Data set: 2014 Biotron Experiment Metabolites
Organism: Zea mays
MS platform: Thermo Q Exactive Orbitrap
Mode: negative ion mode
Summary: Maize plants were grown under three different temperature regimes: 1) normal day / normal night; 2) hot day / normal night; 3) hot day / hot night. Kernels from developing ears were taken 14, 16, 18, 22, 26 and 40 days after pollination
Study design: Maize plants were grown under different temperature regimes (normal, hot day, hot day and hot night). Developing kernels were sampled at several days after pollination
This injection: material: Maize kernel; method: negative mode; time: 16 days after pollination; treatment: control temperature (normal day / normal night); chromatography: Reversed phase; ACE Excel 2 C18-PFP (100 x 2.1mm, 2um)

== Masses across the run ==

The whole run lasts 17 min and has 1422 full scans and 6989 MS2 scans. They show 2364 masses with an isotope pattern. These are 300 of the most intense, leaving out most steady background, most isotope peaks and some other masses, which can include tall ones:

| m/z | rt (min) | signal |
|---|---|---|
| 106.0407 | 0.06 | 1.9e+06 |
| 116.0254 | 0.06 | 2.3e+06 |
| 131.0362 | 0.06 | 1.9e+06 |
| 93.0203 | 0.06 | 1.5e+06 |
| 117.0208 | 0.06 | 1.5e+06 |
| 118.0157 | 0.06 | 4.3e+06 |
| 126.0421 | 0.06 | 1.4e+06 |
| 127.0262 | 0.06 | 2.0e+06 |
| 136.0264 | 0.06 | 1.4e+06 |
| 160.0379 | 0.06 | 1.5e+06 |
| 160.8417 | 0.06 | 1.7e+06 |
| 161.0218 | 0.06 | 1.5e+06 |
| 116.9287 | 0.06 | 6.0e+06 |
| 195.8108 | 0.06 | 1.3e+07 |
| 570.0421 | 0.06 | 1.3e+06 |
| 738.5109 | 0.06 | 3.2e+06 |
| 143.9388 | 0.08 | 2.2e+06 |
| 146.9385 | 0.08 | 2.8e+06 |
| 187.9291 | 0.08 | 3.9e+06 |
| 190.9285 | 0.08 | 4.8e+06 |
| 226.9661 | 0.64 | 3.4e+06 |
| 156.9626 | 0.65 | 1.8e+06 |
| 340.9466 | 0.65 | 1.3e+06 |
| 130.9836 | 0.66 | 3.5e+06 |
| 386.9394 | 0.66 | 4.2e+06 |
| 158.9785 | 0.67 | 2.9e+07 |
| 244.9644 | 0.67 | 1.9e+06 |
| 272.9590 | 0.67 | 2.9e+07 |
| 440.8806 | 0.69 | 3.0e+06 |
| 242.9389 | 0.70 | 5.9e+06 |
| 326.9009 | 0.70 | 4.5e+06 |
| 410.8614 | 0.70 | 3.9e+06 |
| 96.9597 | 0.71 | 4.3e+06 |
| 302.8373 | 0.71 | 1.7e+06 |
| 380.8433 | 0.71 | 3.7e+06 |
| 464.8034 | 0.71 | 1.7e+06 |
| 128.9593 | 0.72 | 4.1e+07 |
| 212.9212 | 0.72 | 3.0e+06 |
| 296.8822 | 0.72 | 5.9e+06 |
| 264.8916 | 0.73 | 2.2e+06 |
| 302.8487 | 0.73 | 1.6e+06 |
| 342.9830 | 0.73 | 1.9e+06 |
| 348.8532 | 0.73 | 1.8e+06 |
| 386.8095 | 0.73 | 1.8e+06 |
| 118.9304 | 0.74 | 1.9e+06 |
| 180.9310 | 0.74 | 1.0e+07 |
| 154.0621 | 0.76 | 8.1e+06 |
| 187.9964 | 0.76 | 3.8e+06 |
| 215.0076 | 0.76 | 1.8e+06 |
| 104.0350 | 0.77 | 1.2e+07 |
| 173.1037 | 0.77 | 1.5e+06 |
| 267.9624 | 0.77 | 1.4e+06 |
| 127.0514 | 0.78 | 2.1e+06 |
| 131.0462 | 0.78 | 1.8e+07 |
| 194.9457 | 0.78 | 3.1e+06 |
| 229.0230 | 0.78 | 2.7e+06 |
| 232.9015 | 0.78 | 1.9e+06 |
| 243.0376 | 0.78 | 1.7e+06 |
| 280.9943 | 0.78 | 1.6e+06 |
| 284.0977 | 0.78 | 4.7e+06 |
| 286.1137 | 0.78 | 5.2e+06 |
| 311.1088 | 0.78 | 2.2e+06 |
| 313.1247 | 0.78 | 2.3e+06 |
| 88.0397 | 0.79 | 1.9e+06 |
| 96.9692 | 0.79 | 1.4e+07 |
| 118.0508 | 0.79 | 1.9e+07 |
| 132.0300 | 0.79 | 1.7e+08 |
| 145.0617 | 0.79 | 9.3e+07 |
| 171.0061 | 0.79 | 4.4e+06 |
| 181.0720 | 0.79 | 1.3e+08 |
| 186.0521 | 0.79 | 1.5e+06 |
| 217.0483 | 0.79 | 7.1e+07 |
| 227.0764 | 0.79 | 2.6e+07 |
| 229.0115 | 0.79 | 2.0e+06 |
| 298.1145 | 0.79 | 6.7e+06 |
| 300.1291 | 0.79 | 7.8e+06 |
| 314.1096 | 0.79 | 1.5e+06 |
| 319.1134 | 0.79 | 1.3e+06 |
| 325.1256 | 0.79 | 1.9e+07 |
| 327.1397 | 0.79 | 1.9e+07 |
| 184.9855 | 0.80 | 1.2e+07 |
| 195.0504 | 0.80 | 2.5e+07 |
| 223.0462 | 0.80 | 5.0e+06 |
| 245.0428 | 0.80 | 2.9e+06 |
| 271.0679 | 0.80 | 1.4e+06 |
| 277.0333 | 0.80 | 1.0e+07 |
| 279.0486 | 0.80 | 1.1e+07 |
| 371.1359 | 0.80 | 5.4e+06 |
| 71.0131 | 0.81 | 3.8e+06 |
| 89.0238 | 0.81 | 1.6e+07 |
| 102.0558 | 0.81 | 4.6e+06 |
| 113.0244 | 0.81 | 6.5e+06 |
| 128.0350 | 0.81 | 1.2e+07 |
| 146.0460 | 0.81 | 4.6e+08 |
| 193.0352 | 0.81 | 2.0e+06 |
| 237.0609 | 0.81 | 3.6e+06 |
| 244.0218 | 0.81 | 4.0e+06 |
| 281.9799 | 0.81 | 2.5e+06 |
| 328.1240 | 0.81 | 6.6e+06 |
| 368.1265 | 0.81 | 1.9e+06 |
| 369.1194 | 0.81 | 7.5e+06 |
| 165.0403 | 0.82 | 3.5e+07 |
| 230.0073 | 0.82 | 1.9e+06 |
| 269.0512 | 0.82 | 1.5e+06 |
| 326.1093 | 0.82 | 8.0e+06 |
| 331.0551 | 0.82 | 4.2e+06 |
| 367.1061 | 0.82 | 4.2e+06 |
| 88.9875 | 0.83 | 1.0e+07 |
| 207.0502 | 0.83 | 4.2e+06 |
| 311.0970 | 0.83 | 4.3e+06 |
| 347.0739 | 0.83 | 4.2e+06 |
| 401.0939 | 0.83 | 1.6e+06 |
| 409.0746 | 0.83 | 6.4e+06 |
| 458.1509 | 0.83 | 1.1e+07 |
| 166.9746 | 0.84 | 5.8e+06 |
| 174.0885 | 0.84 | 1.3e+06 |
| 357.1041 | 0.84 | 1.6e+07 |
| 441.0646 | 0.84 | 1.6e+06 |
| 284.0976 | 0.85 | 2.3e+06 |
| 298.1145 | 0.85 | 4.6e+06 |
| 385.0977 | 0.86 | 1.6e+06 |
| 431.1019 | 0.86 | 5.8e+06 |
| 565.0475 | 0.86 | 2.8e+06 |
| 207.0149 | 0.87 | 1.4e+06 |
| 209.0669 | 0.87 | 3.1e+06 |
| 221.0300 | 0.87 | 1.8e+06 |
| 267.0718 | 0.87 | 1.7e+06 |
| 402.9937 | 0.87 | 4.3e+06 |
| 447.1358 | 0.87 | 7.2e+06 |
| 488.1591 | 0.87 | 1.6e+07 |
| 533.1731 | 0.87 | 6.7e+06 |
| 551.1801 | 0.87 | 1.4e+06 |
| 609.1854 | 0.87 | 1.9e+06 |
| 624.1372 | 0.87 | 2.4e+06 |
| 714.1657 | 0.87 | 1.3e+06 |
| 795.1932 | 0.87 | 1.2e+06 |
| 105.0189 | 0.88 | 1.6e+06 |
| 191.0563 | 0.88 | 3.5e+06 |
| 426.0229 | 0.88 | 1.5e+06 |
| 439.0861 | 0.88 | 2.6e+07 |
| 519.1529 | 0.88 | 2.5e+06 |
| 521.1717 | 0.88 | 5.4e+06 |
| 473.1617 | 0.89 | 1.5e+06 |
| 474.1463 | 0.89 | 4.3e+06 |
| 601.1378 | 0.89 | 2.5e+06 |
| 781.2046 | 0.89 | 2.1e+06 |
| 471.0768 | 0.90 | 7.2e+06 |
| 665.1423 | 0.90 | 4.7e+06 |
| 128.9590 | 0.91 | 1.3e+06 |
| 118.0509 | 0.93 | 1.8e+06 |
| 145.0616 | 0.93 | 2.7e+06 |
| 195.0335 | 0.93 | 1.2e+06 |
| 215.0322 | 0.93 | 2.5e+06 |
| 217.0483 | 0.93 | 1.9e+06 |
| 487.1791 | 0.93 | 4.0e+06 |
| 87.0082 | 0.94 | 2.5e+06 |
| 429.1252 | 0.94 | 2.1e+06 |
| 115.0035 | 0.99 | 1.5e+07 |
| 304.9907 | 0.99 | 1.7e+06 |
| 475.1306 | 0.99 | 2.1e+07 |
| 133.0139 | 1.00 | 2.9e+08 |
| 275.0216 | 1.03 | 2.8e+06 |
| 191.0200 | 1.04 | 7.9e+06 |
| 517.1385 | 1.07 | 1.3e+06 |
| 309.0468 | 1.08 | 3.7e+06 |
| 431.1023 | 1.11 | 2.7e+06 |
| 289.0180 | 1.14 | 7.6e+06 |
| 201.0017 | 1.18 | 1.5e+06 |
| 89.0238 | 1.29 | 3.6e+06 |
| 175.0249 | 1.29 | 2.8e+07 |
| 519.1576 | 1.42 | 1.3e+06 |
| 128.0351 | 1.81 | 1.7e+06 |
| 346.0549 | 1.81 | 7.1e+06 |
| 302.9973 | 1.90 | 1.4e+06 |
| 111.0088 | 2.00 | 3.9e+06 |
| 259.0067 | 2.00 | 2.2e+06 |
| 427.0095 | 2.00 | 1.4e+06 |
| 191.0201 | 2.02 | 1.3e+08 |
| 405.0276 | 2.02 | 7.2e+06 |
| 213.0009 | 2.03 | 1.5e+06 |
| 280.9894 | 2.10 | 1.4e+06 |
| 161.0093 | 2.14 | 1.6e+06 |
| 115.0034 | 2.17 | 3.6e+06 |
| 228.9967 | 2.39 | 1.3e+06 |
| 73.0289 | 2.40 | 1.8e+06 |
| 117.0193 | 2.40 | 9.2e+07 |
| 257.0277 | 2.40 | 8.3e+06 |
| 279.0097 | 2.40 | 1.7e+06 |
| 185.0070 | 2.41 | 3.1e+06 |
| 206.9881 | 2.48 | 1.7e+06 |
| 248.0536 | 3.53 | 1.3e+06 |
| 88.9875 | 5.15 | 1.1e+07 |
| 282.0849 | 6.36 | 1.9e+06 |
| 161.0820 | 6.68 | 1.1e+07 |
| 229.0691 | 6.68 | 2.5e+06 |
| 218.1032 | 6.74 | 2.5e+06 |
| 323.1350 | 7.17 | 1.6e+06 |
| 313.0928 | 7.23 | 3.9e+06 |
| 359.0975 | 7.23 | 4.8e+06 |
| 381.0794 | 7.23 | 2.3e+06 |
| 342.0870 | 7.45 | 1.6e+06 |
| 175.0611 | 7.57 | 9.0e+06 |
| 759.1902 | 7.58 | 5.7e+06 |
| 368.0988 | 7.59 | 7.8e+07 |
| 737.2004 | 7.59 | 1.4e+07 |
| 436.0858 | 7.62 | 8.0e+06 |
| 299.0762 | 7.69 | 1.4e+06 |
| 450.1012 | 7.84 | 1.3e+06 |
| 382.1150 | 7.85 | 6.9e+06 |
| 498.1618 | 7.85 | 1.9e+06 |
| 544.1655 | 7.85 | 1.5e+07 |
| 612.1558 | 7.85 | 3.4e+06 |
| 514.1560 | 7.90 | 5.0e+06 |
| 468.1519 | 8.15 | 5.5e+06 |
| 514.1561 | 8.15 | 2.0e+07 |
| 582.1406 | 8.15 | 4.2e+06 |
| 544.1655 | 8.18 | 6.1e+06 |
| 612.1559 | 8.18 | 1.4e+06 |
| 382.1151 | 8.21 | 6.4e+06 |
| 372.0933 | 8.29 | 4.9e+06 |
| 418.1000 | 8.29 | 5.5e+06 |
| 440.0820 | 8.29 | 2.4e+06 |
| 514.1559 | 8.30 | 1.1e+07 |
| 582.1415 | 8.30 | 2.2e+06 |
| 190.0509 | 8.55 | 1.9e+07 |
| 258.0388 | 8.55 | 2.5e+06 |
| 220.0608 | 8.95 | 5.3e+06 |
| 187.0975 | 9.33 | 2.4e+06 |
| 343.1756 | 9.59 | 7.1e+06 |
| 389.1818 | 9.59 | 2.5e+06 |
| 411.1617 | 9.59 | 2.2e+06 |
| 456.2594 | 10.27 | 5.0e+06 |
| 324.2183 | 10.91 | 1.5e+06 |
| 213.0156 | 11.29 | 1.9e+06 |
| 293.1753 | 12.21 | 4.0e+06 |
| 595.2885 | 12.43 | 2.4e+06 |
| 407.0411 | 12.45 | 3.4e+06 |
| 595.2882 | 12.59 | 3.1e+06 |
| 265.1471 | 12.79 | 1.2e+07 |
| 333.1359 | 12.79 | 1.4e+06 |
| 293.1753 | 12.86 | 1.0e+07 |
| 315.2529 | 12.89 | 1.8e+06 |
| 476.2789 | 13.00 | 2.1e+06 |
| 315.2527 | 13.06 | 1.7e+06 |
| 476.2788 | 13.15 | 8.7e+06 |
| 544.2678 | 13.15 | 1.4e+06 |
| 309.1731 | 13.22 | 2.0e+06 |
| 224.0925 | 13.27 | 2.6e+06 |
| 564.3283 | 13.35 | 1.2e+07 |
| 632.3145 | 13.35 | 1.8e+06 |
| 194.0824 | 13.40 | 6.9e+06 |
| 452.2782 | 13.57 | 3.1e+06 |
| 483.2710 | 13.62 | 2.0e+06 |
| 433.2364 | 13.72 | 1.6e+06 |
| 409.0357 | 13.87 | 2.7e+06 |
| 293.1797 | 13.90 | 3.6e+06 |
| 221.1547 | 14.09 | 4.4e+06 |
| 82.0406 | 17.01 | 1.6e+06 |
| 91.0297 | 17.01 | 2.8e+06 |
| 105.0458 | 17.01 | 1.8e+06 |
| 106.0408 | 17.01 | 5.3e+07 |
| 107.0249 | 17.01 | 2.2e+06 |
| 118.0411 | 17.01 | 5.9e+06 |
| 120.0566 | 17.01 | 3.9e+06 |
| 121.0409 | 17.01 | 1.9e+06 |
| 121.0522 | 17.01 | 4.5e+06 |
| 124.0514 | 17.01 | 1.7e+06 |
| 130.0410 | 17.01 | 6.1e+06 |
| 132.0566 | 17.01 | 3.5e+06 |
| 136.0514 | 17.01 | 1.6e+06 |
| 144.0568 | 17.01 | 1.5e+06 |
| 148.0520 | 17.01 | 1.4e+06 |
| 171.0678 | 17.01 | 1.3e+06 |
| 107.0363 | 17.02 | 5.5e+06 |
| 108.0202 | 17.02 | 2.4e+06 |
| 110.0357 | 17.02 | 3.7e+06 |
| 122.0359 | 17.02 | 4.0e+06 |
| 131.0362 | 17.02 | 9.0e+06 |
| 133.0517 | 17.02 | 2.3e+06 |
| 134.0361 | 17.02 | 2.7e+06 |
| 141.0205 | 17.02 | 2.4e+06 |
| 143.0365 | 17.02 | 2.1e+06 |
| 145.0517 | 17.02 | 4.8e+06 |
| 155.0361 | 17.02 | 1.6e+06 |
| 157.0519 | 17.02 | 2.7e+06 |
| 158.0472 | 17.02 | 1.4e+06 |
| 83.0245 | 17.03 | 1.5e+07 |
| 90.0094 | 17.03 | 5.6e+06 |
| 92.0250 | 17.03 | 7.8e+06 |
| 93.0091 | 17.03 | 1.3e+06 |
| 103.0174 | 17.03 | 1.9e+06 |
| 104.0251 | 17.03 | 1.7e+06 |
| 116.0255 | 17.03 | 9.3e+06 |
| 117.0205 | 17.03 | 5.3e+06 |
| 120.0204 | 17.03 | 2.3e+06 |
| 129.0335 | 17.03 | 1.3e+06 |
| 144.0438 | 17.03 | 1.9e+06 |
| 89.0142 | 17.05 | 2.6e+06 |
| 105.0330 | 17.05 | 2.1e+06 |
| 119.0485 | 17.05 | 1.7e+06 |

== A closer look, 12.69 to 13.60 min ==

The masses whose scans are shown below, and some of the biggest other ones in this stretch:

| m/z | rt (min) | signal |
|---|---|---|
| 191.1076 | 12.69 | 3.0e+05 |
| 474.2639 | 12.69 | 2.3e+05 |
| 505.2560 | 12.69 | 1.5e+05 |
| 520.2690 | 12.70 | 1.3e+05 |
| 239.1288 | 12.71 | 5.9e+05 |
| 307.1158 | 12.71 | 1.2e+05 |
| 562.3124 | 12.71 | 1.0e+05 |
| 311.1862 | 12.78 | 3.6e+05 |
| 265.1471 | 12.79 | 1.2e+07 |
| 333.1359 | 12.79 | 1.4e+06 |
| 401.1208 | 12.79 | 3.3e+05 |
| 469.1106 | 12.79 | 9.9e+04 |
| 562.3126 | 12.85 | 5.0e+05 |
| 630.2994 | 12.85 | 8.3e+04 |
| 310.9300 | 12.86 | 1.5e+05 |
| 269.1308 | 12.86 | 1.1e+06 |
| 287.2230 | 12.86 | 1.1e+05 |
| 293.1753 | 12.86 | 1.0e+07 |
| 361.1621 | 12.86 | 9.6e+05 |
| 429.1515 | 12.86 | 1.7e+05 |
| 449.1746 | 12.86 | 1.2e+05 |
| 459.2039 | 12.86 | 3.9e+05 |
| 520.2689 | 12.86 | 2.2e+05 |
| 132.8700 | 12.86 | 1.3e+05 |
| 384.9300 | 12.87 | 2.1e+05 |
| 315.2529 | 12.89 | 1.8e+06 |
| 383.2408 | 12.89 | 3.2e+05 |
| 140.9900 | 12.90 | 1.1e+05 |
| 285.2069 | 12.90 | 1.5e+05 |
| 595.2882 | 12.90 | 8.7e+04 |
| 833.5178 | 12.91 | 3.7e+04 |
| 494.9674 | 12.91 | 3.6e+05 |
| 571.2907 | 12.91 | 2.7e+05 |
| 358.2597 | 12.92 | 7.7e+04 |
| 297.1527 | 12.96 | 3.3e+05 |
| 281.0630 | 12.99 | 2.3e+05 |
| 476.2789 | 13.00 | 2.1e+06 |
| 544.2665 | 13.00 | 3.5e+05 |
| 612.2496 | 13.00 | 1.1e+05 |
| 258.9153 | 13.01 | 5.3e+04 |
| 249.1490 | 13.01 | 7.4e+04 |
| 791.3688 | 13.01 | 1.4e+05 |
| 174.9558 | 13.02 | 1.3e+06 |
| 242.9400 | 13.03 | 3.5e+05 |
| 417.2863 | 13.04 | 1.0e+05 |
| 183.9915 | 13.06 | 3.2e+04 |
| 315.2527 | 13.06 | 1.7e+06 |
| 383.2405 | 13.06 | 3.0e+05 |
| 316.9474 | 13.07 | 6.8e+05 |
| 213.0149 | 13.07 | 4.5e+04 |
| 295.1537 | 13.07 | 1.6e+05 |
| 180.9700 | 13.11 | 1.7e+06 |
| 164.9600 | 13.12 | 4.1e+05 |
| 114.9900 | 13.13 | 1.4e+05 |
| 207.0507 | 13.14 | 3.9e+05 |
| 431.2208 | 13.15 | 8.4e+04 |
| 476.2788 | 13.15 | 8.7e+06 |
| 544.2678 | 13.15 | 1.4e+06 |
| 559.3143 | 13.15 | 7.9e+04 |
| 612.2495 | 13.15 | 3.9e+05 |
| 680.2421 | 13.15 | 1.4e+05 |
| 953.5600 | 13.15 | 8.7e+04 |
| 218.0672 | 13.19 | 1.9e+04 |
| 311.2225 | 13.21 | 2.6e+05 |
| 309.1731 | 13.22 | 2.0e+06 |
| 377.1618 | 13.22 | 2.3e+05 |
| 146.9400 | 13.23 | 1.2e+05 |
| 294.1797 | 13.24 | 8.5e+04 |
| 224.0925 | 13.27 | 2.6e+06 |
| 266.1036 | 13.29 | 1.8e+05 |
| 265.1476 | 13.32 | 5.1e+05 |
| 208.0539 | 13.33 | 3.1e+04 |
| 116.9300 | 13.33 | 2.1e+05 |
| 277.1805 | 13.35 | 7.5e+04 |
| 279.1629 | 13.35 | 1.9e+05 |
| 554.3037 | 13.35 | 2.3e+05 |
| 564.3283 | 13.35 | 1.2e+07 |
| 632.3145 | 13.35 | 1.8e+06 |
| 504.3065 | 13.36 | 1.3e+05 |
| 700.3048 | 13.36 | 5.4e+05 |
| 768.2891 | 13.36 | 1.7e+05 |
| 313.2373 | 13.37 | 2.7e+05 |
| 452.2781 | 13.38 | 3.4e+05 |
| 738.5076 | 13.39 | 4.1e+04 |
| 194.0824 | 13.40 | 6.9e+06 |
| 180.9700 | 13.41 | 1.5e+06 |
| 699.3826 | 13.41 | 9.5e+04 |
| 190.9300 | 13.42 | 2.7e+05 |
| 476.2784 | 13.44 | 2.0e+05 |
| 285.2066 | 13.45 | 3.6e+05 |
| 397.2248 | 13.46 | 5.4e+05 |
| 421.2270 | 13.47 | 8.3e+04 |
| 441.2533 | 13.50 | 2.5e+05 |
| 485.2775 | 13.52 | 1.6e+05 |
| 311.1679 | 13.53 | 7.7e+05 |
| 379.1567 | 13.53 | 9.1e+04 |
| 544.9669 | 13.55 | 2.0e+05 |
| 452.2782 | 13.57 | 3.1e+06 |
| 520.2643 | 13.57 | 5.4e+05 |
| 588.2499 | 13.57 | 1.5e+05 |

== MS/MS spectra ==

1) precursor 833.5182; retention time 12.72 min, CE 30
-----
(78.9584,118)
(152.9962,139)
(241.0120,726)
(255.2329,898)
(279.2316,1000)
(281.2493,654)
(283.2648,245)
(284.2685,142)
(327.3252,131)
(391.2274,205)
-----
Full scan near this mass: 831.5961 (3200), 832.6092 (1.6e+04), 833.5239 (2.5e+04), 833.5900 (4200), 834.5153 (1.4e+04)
Fragment formulas: 279.2316 C18H31O2-, 255.2329 C16H31O2-, 241.0120 C6H10O8P-. Lipid: PI 16:0_18:2 (C43H79O13P, [M-H]-).

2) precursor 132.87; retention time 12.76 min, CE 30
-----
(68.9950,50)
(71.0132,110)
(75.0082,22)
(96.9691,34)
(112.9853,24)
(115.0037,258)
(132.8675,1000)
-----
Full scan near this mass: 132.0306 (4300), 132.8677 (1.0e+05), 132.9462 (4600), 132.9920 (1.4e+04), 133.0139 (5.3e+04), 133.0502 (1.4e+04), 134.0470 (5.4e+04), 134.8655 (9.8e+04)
Formula: undetermined. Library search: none.

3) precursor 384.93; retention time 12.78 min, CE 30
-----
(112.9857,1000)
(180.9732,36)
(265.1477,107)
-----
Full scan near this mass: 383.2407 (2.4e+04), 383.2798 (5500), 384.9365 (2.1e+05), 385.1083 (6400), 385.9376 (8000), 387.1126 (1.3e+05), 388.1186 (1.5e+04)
Probably not a sample metabolite as such: salt cluster ion, C3H10O13P2Na3-. Confidence 0.76.

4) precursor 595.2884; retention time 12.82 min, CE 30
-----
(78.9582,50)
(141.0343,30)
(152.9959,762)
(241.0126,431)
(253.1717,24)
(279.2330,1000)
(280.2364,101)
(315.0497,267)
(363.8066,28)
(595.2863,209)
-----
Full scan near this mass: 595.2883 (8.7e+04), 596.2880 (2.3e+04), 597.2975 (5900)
Fragment formulas: 279.2330 C18H31O2-, 152.9959 C3H6O5P-. Fragments are those of a lysophosphatidylinositol. Mass fits LPI 18:2, C27H49O12P, as [M-H]-.

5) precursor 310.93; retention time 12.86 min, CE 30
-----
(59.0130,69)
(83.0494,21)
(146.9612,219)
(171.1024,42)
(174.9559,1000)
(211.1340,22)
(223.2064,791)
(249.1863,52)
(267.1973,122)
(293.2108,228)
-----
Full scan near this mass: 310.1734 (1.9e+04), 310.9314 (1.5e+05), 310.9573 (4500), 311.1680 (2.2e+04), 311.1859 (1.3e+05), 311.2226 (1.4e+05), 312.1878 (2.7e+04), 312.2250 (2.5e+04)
Reads as inorganic or metal-containing ion. A better scan would help confirm this. Confidence 0.78. The spectrum may be mixed.

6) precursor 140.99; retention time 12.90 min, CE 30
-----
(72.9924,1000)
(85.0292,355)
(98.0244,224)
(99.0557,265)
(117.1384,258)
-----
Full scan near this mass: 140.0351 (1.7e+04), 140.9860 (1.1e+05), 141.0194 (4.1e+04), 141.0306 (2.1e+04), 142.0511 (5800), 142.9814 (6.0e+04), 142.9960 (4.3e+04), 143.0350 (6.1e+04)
Formula: undetermined. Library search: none.

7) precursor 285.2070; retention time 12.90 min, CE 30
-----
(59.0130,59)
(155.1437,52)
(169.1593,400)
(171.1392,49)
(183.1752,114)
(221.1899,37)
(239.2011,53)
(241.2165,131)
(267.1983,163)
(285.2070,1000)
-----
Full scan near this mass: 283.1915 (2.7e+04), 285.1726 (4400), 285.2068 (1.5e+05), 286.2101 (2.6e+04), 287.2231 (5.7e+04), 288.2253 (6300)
Small ions: 171.1392 C10H19O2-, 169.1593 C11H21O-, 155.1437 C10H19O-. Formula: undetermined. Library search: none.

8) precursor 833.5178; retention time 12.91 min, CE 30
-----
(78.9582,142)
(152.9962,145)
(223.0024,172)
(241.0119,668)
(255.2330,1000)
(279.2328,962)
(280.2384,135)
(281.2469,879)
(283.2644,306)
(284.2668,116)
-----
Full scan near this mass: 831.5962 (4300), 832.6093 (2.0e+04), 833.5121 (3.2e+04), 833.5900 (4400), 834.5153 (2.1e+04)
Fragments: 283.2644 C18H35O2-, 279.2328 C18H31O2-, 255.2330 C16H31O2-, 241.0119 C6H10O8P-. [M-H]- of PI 16:0_18:2, C43H79O13P (rule-based lipid annotation).

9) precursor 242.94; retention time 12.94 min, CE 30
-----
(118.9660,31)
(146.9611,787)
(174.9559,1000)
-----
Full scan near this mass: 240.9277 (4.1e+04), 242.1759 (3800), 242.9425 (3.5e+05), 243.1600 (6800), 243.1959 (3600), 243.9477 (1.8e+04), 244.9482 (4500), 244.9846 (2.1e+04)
Reads as inorganic or metal-containing ion. A better scan would help confirm this. Confidence 0.78.

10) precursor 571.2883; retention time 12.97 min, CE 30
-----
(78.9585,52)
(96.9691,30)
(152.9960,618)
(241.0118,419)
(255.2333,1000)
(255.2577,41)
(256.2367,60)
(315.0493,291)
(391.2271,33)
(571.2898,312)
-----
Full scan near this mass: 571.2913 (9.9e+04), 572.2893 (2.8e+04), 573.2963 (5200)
Peaks explained: 255.2333 C16H31O2-, 241.0118 C6H10O8P-, 152.9960 C3H6O5P-, 78.9585 O3P-. lysophosphatidylinositol; LPI 16:0; C25H49O12P; [M-H]-.

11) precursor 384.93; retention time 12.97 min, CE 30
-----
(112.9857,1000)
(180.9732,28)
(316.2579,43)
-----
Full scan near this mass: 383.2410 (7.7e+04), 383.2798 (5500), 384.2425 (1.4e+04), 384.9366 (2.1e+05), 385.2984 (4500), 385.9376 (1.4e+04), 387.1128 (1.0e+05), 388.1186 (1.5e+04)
Probably not a sample metabolite as such: salt cluster ion, C3H10O13P2Na3-. Confidence 0.76.

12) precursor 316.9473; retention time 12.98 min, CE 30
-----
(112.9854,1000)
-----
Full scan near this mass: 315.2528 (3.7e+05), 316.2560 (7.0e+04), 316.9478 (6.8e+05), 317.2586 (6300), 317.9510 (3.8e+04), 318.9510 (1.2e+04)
Probably not a sample metabolite as such: salt cluster ion, C5H5O10Na4-. A better scan would help confirm this. Confidence 0.89.

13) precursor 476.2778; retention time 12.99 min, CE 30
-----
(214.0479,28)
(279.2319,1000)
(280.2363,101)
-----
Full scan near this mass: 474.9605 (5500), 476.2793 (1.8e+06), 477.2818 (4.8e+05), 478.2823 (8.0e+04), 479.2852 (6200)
LPE 18:2, C23H44NO7P, [M-H]-; lysophosphatidylethanolamine by its class-specific fragments.

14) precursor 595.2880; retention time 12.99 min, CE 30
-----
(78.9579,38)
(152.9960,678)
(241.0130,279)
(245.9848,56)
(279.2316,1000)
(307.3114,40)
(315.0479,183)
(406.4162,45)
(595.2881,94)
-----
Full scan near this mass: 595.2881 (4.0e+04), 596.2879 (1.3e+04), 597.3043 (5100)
Marker ions: 279.2316 fatty acyl carboxylate 18:2, 152.9960 glycerophosphate minus water, 78.9579 metaphosphate. [M-H]- of LPI 18:2, C27H49O12P; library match, given at the level the spectrum supports. The chain is known only by its carbons and double bonds.

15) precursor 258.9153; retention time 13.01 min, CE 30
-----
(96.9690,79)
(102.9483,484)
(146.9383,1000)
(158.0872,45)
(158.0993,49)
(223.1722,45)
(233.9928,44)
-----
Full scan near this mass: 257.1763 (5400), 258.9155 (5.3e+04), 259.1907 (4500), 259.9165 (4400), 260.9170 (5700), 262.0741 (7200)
Reads as inorganic or metal-containing ion. Confidence 0.80.

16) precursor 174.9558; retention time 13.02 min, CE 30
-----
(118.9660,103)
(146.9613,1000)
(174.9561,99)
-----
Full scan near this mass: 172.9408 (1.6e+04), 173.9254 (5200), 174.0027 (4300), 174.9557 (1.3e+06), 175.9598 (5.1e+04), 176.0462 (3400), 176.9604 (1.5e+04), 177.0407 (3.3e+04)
Probably not a sample metabolite as such: calcium adduct ion, CaC3H3O6-. Confidence 0.89.

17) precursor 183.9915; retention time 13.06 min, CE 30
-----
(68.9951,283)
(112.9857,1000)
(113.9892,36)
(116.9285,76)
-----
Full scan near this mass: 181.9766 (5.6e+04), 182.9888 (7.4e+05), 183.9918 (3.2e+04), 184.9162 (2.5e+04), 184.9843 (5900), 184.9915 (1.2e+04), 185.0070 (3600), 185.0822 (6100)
Tentative composition C3HF6O2-. What was isolated is the M+1 isotope of that ion. Confidence 0.70.

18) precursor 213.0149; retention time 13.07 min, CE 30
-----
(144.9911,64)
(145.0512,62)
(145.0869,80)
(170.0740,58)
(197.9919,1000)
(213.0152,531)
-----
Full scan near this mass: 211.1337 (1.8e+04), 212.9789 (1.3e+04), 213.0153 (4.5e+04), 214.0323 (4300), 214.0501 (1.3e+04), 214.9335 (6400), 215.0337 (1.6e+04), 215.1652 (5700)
Formula: undetermined. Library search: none.

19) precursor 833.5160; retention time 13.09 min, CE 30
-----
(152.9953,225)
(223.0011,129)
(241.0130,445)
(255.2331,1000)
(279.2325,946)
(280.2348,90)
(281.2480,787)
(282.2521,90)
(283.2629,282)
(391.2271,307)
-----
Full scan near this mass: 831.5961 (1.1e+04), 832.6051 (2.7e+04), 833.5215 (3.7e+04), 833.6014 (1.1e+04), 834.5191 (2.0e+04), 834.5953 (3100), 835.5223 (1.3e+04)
Fragments: 391.2271 C26H31O3-, 281.2480 C18H33O2-, 279.2325 C18H31O2-, 255.2331 C16H31O2-, 223.0011 C6H8O7P-, 152.9953 C3H6O5P-. C43H79O13P, [M-H]-: PI 16:0_18:2 or an isomer (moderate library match).

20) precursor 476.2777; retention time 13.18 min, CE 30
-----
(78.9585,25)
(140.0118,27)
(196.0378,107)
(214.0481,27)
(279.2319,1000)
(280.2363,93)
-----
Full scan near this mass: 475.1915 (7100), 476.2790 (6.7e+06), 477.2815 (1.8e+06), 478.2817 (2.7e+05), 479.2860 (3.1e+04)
Assigned ions: 279.2319 C18H31O2-, 196.0378 C5H11NO5P-. LPE 18:2, C23H44NO7P, [M-H]-; lysophosphatidylethanolamine by its class-specific fragments.

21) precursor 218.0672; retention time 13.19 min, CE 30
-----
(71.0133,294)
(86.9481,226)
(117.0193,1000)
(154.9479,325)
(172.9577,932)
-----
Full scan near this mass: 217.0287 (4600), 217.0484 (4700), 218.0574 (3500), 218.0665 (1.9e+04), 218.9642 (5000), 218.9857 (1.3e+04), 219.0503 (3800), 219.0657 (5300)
Small ions: 117.0193 C4H5O4-, 71.0133 C3H3O2-. Formula: undetermined. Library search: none.

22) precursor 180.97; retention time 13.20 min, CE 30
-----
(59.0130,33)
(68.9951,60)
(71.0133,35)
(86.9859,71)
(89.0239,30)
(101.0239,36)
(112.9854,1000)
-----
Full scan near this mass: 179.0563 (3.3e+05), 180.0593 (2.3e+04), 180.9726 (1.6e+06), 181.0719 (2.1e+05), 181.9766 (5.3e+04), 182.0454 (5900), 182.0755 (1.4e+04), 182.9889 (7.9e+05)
Reads as inorganic or metal-containing ion. Confidence 0.80.

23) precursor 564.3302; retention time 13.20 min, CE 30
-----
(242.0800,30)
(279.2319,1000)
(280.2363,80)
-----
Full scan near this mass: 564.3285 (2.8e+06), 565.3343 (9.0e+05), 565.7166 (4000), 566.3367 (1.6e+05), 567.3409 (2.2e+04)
Peaks explained: 279.2319 C18H31O2-, 242.0800 C7H17NO6P-. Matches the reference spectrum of LPC 18:2: C26H50NO7P, ion [M+HCOO]-.

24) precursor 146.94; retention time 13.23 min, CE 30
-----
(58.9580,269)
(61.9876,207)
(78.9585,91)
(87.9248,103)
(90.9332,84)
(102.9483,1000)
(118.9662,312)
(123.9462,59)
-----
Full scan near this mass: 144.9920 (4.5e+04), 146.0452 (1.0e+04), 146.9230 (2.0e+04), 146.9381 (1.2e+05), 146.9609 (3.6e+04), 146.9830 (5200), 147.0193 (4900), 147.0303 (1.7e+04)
Reads as inorganic or metal-containing ion. Confidence 0.80.

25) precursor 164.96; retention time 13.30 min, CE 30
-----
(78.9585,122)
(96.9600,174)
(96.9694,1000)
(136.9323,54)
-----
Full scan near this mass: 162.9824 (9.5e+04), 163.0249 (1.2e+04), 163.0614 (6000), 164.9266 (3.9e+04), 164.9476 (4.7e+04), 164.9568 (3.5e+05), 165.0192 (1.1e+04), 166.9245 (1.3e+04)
Reads as inorganic or metal-containing ion. Confidence 0.80.

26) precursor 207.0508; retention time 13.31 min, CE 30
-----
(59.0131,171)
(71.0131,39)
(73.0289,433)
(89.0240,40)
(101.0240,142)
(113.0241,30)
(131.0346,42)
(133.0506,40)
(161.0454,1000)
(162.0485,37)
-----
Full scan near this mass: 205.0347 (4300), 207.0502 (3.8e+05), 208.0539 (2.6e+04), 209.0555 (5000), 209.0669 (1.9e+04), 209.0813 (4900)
Small ions: 161.0454 C6H9O5-, 101.0240 C4H5O3-. Commonly read as 161.0454 (hexose fragment), though other structures fit. Formula: undetermined. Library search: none.

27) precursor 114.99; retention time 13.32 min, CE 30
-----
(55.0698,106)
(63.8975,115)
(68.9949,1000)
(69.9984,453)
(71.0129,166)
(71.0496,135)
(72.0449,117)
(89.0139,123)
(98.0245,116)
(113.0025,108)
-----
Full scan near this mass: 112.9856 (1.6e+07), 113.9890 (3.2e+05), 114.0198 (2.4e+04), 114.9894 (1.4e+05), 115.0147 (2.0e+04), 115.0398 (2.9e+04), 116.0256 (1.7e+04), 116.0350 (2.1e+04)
Formula: undetermined. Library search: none.

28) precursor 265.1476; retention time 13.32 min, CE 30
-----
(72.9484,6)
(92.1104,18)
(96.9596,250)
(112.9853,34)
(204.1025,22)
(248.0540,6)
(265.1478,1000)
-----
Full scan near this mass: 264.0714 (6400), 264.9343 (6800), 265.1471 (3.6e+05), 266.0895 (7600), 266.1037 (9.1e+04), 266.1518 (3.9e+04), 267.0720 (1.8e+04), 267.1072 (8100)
Formula: undetermined. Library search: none.

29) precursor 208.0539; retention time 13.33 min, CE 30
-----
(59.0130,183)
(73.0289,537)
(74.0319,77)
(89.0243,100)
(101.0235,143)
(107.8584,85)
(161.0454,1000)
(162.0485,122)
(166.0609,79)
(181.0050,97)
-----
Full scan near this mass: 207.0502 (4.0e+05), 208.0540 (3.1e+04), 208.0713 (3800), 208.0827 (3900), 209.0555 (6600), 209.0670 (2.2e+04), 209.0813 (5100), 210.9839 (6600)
Composition C7H11O7-; not identified further. What was isolated is the M+1 isotope of that ion. Confidence 0.90.

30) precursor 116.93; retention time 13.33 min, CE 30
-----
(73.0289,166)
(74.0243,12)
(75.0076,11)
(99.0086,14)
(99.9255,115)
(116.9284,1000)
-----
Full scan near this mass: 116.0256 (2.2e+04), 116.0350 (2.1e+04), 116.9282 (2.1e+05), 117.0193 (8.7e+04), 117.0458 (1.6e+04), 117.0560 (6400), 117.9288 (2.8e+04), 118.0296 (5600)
Formula: undetermined. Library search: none.

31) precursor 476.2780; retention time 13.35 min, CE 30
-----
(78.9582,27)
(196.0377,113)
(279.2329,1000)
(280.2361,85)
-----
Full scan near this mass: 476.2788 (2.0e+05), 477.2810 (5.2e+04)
Assigned product ions: 279.2329 C18H31O2-, 196.0377 C5H11NO5P-. Lipid: LPE 18:2 (C23H44NO7P, [M-H]-). The chain is known only by its carbons and double bonds.

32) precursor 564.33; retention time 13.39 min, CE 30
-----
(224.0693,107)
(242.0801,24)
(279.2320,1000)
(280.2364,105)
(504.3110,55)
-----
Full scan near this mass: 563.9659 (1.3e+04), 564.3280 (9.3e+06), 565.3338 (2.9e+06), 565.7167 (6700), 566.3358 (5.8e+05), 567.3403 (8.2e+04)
Assigned ions: 279.2320 C18H31O2-, 224.0693 C7H15NO5P-. [M+HCOO]- of LPC 18:2, C26H50NO7P (rule-based lipid annotation).

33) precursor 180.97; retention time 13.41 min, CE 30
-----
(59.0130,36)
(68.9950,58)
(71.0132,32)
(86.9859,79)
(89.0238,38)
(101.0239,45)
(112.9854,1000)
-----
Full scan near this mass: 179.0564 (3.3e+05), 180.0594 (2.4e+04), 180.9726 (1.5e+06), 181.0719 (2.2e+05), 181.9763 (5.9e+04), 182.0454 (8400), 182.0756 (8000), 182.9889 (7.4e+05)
Reads as inorganic or metal-containing ion. Confidence 0.80.

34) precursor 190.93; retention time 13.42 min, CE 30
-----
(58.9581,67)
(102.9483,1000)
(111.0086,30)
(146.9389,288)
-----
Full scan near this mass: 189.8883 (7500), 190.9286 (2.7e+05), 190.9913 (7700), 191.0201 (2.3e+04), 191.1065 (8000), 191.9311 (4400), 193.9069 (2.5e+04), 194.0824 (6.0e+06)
Reads as inorganic or metal-containing ion. Confidence 0.80.

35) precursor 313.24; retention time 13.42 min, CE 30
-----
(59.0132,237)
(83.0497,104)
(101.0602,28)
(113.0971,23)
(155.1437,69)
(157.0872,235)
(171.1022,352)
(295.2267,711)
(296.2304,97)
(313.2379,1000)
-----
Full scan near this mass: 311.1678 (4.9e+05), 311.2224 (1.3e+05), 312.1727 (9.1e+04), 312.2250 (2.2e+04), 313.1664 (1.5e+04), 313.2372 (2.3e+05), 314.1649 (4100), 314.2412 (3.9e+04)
Small ions: 171.1022 C9H15O3-, 157.0872 C8H13O3-, 83.0497 C5H7O-. Formula: undetermined. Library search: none.

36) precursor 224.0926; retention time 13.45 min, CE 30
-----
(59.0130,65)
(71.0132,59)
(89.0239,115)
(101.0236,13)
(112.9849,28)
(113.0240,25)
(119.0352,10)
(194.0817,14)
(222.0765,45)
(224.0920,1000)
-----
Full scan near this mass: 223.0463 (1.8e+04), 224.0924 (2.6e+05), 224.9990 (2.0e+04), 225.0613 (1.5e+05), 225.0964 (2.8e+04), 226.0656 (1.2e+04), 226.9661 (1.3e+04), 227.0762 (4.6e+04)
Small ions: 119.0352 C4H7O4-, 113.0240 C5H5O3-, 89.0239 C3H5O3-. Commonly read as 113.0240 (hexuronic acid or hexose fragment), 89.0239 (lactate), though other structures fit. Formula: undetermined. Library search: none.

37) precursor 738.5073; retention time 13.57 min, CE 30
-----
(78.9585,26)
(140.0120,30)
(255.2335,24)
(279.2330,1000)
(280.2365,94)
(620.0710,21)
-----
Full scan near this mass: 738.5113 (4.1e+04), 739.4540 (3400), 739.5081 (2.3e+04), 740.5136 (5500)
PE 18:2_18:2, C41H74NO8P, [M-H]-; phosphatidylethanolamine by its class-specific fragments.

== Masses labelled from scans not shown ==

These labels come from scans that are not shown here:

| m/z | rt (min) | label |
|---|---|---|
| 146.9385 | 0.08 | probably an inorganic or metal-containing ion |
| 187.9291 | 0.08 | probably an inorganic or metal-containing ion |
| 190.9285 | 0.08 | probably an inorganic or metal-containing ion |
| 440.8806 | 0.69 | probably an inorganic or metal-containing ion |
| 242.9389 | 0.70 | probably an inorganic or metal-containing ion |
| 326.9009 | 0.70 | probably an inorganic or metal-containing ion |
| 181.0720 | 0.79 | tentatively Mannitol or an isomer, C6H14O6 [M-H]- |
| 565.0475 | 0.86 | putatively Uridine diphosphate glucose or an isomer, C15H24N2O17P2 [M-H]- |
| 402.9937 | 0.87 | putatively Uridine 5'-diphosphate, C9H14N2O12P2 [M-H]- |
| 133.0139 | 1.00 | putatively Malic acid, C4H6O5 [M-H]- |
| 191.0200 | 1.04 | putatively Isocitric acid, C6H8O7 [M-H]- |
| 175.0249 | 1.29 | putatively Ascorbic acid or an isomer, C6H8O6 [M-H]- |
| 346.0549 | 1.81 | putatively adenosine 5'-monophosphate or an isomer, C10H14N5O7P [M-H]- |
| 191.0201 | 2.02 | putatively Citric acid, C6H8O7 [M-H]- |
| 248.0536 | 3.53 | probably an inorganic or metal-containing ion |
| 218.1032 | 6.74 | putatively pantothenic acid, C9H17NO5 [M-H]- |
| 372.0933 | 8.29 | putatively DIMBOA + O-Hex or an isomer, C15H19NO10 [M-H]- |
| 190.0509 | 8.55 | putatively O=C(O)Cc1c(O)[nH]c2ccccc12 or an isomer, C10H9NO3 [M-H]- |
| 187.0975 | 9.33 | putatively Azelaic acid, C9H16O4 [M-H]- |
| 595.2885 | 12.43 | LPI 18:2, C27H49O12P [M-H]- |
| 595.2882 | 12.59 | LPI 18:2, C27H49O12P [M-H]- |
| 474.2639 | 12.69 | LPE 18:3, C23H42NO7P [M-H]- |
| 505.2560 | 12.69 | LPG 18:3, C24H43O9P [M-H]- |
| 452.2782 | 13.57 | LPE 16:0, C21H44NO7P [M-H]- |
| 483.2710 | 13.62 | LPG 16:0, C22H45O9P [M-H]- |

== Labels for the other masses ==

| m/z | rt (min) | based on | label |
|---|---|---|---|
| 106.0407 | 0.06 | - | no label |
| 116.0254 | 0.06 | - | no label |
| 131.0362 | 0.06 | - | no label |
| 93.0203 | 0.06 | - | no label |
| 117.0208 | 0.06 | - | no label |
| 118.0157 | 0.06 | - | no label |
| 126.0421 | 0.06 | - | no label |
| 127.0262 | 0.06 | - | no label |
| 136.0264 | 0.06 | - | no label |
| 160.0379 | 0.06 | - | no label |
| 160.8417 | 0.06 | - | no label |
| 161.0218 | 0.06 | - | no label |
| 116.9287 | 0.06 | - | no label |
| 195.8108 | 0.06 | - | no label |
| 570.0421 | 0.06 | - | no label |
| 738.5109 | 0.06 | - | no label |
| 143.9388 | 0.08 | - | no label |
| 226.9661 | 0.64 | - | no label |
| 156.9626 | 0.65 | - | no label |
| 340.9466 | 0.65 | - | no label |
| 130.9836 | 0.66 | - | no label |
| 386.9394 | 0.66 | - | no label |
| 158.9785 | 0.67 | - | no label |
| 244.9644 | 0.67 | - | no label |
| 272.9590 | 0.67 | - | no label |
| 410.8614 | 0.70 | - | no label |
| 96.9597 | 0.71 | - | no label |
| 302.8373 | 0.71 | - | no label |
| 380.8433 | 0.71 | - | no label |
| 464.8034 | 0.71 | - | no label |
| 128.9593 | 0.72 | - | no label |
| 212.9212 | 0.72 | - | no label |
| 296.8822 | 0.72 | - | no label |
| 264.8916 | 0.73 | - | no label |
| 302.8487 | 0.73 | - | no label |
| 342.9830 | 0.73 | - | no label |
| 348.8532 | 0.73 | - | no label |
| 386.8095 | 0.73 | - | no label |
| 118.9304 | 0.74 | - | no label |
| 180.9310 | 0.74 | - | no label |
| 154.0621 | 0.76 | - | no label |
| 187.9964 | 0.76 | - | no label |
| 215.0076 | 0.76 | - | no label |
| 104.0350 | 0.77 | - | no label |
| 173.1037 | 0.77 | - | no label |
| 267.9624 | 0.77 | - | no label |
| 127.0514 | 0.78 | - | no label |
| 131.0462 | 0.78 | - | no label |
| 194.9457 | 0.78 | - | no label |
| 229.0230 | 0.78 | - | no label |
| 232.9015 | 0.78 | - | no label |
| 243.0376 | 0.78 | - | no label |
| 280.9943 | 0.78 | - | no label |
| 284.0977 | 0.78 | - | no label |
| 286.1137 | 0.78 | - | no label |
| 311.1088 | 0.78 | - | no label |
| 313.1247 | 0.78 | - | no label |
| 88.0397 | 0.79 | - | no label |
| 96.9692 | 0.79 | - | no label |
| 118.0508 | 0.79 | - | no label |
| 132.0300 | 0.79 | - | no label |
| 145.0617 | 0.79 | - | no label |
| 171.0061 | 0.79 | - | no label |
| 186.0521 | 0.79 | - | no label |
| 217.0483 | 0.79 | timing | probably [M+Cl]- of the molecule that gives 181.0720 (tentatively Mannitol or an isomer) |
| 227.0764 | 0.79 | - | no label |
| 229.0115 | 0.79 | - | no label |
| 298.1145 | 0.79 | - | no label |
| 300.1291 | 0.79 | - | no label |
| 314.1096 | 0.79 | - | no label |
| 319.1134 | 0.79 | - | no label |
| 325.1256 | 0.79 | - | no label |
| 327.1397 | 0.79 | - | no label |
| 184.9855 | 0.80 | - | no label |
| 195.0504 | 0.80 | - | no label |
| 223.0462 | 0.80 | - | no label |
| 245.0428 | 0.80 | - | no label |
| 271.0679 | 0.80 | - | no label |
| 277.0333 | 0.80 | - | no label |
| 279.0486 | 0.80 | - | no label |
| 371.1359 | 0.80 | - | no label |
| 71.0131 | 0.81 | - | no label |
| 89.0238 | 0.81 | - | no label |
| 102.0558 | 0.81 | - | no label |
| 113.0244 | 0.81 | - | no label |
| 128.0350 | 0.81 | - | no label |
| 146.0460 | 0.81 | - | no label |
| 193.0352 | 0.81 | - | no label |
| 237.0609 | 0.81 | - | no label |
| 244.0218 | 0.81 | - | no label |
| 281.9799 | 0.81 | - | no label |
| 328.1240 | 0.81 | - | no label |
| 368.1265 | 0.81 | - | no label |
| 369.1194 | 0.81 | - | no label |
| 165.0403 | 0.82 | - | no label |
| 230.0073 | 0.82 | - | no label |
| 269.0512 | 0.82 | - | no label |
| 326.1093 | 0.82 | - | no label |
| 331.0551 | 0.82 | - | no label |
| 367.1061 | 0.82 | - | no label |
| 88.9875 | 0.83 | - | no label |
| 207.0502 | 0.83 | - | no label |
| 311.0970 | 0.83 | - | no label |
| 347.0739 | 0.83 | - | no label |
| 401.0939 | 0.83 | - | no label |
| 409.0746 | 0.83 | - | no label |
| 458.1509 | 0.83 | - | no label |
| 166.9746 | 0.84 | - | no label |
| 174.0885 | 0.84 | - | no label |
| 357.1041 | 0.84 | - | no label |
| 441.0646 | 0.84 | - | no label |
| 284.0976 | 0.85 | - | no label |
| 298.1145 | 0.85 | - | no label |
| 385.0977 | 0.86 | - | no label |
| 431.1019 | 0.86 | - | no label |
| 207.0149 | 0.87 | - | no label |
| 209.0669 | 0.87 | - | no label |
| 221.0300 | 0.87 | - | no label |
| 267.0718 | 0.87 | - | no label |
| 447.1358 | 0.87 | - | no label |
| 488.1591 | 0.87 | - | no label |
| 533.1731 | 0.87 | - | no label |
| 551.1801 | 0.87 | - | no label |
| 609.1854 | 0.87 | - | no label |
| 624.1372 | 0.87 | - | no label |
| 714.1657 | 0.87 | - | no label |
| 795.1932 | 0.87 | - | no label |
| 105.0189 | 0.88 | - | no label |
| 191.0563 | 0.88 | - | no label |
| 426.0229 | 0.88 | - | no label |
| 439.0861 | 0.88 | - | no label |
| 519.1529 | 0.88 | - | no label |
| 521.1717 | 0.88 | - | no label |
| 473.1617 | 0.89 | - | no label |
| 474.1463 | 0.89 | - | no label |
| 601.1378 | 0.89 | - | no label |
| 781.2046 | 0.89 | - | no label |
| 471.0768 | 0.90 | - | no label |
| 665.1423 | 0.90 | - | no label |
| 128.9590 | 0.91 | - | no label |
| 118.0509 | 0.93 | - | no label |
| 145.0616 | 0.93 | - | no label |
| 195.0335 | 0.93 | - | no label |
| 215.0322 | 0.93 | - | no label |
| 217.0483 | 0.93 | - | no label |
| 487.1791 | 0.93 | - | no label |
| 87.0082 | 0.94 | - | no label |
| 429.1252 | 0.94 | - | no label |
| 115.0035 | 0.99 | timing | probably [M-H-H2O]- of the molecule that gives 133.0139 (putatively Malic acid) |
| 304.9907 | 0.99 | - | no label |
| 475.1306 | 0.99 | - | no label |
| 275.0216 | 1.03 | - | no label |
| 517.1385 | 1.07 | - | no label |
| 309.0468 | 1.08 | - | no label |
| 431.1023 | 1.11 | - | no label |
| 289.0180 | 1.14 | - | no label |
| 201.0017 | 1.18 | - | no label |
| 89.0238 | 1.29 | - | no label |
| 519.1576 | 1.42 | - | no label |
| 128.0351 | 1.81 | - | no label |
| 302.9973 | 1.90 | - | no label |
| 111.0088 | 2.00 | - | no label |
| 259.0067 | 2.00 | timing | probably [M-H+HCOONa]- of the molecule that gives 191.0201 (putatively Citric acid) |
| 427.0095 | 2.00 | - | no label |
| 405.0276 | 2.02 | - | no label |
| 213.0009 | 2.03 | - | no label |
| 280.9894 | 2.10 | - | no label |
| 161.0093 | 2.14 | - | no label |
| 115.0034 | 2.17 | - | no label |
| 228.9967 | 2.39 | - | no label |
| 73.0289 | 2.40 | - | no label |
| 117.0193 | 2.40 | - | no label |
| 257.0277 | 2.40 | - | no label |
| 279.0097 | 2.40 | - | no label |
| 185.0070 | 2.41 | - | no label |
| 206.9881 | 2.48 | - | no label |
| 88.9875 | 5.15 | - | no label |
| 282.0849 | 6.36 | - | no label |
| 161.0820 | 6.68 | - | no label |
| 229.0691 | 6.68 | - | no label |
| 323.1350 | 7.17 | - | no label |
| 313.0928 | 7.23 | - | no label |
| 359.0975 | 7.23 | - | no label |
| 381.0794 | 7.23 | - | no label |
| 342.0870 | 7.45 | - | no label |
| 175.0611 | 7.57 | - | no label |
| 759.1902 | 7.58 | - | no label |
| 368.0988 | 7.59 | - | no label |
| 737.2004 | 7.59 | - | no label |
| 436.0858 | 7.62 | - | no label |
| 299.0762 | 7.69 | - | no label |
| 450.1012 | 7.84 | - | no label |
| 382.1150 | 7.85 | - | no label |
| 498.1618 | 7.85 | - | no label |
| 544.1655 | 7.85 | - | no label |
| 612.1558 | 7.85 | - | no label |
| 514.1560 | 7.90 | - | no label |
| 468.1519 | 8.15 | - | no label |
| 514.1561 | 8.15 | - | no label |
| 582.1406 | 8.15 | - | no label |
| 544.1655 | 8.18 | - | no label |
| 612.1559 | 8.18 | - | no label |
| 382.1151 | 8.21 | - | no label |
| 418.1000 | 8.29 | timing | probably [M+HCOO]- of the molecule that gives 372.0933 (putatively DIMBOA + O-Hex or an isomer) |
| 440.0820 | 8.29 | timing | probably [M-H+HCOONa]- of the molecule that gives 372.0933 (putatively DIMBOA + O-Hex or an isomer) |
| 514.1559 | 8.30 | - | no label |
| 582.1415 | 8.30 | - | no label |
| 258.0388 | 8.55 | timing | probably [M-H+HCOONa]- of the molecule that gives 190.0509 (putatively O=C(O)Cc1c(O)[nH]c2ccccc12 or an isomer) |
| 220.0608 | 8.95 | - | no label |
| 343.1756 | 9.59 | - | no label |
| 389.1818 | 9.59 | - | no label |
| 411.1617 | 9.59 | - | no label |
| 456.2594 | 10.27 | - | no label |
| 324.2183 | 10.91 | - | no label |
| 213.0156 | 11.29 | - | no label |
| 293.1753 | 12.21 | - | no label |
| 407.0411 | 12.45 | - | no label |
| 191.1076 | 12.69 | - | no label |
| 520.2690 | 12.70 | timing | probably [M+HCOO]- of the molecule that gives 474.2639 (LPE 18:3) |
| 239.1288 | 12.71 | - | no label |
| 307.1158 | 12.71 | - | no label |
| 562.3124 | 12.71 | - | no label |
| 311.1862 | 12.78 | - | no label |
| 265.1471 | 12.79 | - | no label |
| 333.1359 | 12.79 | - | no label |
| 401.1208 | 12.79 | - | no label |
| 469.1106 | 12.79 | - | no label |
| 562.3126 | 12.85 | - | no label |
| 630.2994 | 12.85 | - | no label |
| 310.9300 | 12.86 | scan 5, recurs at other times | probably an inorganic or metal-containing ion (perhaps background, or a peak's tail) |
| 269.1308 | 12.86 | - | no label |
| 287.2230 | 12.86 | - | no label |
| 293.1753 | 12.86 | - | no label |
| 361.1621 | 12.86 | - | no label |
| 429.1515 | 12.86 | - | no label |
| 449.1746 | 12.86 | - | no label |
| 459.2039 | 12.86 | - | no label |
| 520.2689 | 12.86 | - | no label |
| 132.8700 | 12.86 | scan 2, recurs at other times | no label (perhaps background, or a peak's tail) |
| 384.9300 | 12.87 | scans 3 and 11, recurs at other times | probably a salt cluster ion (perhaps background, or a peak's tail) |
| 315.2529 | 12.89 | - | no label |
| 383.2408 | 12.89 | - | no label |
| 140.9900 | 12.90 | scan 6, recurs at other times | no label (perhaps background, or a peak's tail) |
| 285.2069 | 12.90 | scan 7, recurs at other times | no label (perhaps background, or a peak's tail) |
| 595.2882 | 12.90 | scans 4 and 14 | LPI 18:2, C27H49O12P [M-H]- |
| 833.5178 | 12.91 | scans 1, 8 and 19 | PI 16:0_18:2, C43H79O13P [M-H]- |
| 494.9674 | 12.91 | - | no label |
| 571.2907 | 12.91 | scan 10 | LPI 16:0, C25H49O12P [M-H]- |
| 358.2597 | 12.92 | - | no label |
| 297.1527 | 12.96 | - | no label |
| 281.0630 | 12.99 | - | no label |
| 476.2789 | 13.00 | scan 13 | LPE 18:2, C23H44NO7P [M-H]- |
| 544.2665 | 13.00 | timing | probably [M-H+HCOONa]- of the molecule that gives 476.2789 (LPE 18:2) |
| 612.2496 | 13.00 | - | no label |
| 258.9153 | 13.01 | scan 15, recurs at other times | probably an inorganic or metal-containing ion (perhaps background, or a peak's tail) |
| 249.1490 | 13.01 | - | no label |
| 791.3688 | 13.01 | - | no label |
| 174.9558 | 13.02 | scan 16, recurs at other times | probably a calcium adduct ion (perhaps background, or a peak's tail) |
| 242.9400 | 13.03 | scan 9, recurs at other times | probably an inorganic or metal-containing ion (perhaps background, or a peak's tail) |
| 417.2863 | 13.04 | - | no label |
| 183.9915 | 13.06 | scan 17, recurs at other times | perhaps an isotope peak of C3HF6O2- (perhaps background, or a peak's tail) |
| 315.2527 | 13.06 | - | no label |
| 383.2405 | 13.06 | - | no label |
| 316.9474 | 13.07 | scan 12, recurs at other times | probably a salt cluster ion (perhaps background, or a peak's tail) |
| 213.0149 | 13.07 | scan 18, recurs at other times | no label (perhaps background, or a peak's tail) |
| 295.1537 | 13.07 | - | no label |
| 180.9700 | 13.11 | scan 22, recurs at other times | probably an inorganic or metal-containing ion (perhaps background, or a peak's tail) |
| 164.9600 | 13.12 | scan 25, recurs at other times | probably an inorganic or metal-containing ion (perhaps background, or a peak's tail) |
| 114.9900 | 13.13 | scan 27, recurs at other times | no label (perhaps background, or a peak's tail) |
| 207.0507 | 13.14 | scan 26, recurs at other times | no label (perhaps background, or a peak's tail) |
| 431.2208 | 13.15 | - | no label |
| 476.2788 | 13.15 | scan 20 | LPE 18:2, C23H44NO7P [M-H]- |
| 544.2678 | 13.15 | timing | probably [M-H+HCOONa]- of the molecule that gives 476.2788 (LPE 18:2) |
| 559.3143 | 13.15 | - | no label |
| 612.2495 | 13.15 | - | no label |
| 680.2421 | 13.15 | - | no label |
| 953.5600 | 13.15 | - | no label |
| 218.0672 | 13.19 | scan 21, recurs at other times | no label (perhaps background, or a peak's tail) |
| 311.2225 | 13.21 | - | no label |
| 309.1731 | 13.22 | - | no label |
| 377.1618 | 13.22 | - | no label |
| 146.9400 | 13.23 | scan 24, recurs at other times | probably an inorganic or metal-containing ion (perhaps background, or a peak's tail) |
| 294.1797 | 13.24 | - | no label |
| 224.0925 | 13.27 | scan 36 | no label |
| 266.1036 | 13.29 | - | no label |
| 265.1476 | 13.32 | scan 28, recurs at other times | no label (perhaps background, or a peak's tail) |
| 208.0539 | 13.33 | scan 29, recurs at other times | perhaps an isotope peak of C7H11O7- (perhaps background, or a peak's tail) |
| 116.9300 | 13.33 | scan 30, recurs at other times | no label (perhaps background, or a peak's tail) |
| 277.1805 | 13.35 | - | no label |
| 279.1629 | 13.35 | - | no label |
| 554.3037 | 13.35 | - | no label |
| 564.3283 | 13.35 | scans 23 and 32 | putatively LPC 18:2, C26H50NO7P [M+HCOO]- |
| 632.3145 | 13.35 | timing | probably [M+HCOO+HCOONa]- of the molecule that gives 564.3283 (putatively LPC 18:2) |
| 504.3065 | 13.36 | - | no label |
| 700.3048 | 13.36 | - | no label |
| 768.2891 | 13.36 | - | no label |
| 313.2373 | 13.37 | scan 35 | no label |
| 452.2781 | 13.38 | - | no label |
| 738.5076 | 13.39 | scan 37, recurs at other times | PE 18:2_18:2, C41H74NO8P [M-H]- (perhaps background, or a peak's tail) |
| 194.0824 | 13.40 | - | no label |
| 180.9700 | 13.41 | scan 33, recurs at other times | probably an inorganic or metal-containing ion (perhaps background, or a peak's tail) |
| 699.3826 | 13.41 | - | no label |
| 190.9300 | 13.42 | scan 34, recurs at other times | probably an inorganic or metal-containing ion (perhaps background, or a peak's tail) |
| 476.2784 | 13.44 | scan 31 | LPE 18:2, C23H44NO7P [M-H]- |
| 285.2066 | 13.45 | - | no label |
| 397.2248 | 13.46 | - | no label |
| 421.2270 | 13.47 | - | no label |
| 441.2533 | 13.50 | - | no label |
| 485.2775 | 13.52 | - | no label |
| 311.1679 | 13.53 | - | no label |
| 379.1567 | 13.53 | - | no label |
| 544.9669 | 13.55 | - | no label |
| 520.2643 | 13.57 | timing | probably [M-H+HCOONa]- of the molecule that gives 452.2782 (LPE 16:0) |
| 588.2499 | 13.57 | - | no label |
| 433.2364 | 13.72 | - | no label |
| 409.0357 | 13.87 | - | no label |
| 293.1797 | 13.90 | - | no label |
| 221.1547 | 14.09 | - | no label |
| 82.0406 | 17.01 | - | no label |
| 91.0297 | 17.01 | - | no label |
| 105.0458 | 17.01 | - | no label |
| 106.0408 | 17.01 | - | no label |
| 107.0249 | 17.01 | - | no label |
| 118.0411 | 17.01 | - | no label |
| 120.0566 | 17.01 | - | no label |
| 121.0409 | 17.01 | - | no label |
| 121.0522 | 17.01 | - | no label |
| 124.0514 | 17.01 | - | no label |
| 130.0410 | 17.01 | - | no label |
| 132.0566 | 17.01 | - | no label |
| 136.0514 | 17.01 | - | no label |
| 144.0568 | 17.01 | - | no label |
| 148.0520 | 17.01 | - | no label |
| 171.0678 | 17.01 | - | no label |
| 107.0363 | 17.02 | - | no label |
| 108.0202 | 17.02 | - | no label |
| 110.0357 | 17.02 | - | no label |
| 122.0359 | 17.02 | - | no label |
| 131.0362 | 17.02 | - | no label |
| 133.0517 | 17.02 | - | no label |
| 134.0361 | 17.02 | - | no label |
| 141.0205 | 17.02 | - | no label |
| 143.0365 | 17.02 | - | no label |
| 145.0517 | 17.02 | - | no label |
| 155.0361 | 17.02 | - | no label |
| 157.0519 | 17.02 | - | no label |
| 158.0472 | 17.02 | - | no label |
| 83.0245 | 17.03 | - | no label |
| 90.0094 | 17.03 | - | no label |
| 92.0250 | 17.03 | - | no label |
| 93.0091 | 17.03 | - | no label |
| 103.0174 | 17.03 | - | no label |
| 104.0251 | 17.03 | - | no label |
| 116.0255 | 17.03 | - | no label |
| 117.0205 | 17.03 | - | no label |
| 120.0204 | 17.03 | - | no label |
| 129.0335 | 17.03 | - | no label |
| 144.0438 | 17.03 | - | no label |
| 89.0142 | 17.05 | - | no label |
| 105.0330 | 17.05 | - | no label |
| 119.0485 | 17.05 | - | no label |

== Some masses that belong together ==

- At 0.79 min, 2 masses probably come from one molecule, tentatively Mannitol or an isomer (C6H14O6): 181.0720 [M-H]- and 217.0483 [M+Cl]-.
- At 1.00 min, 2 masses probably come from one molecule, putatively Malic acid (C4H6O5): 133.0139 [M-H]- and 115.0035 [M-H-H2O]-.
- At 2.02 min, 2 masses probably come from one molecule, putatively Citric acid (C6H8O7): 191.0201 [M-H]- and 259.0067 [M-H+HCOONa]-.
- At 8.29 min, 3 masses probably come from one molecule, putatively DIMBOA + O-Hex or an isomer (C15H19NO10): 372.0933 [M-H]-, 418.1000 [M+HCOO]- and 440.0820 [M-H+HCOONa]-.
- At 8.55 min, 2 masses probably come from one molecule, putatively O=C(O)Cc1c(O)[nH]c2ccccc12 or an isomer (C10H9NO3): 190.0509 [M-H]- and 258.0388 [M-H+HCOONa]-.
- At 12.69 min, 2 masses probably come from one molecule, LPE 18:3 (C23H42NO7P): 474.2639 [M-H]- and 520.2690 [M+HCOO]-.
- At 13.00 min, 2 masses probably come from one molecule, LPE 18:2 (C23H44NO7P): 476.2789 [M-H]- and 544.2665 [M-H+HCOONa]-.
- At 13.15 min, 2 masses probably come from one molecule, LPE 18:2 (C23H44NO7P): 476.2788 [M-H]- and 544.2678 [M-H+HCOONa]-.
- At 13.35 min, 2 masses probably come from one molecule, putatively LPC 18:2 (C26H50NO7P): 564.3283 [M+HCOO]- and 632.3145 [M+HCOO+HCOONa]-.
- At 13.57 min, 2 masses probably come from one molecule, LPE 16:0 (C21H44NO7P): 452.2782 [M-H]- and 520.2643 [M-H+HCOONa]-.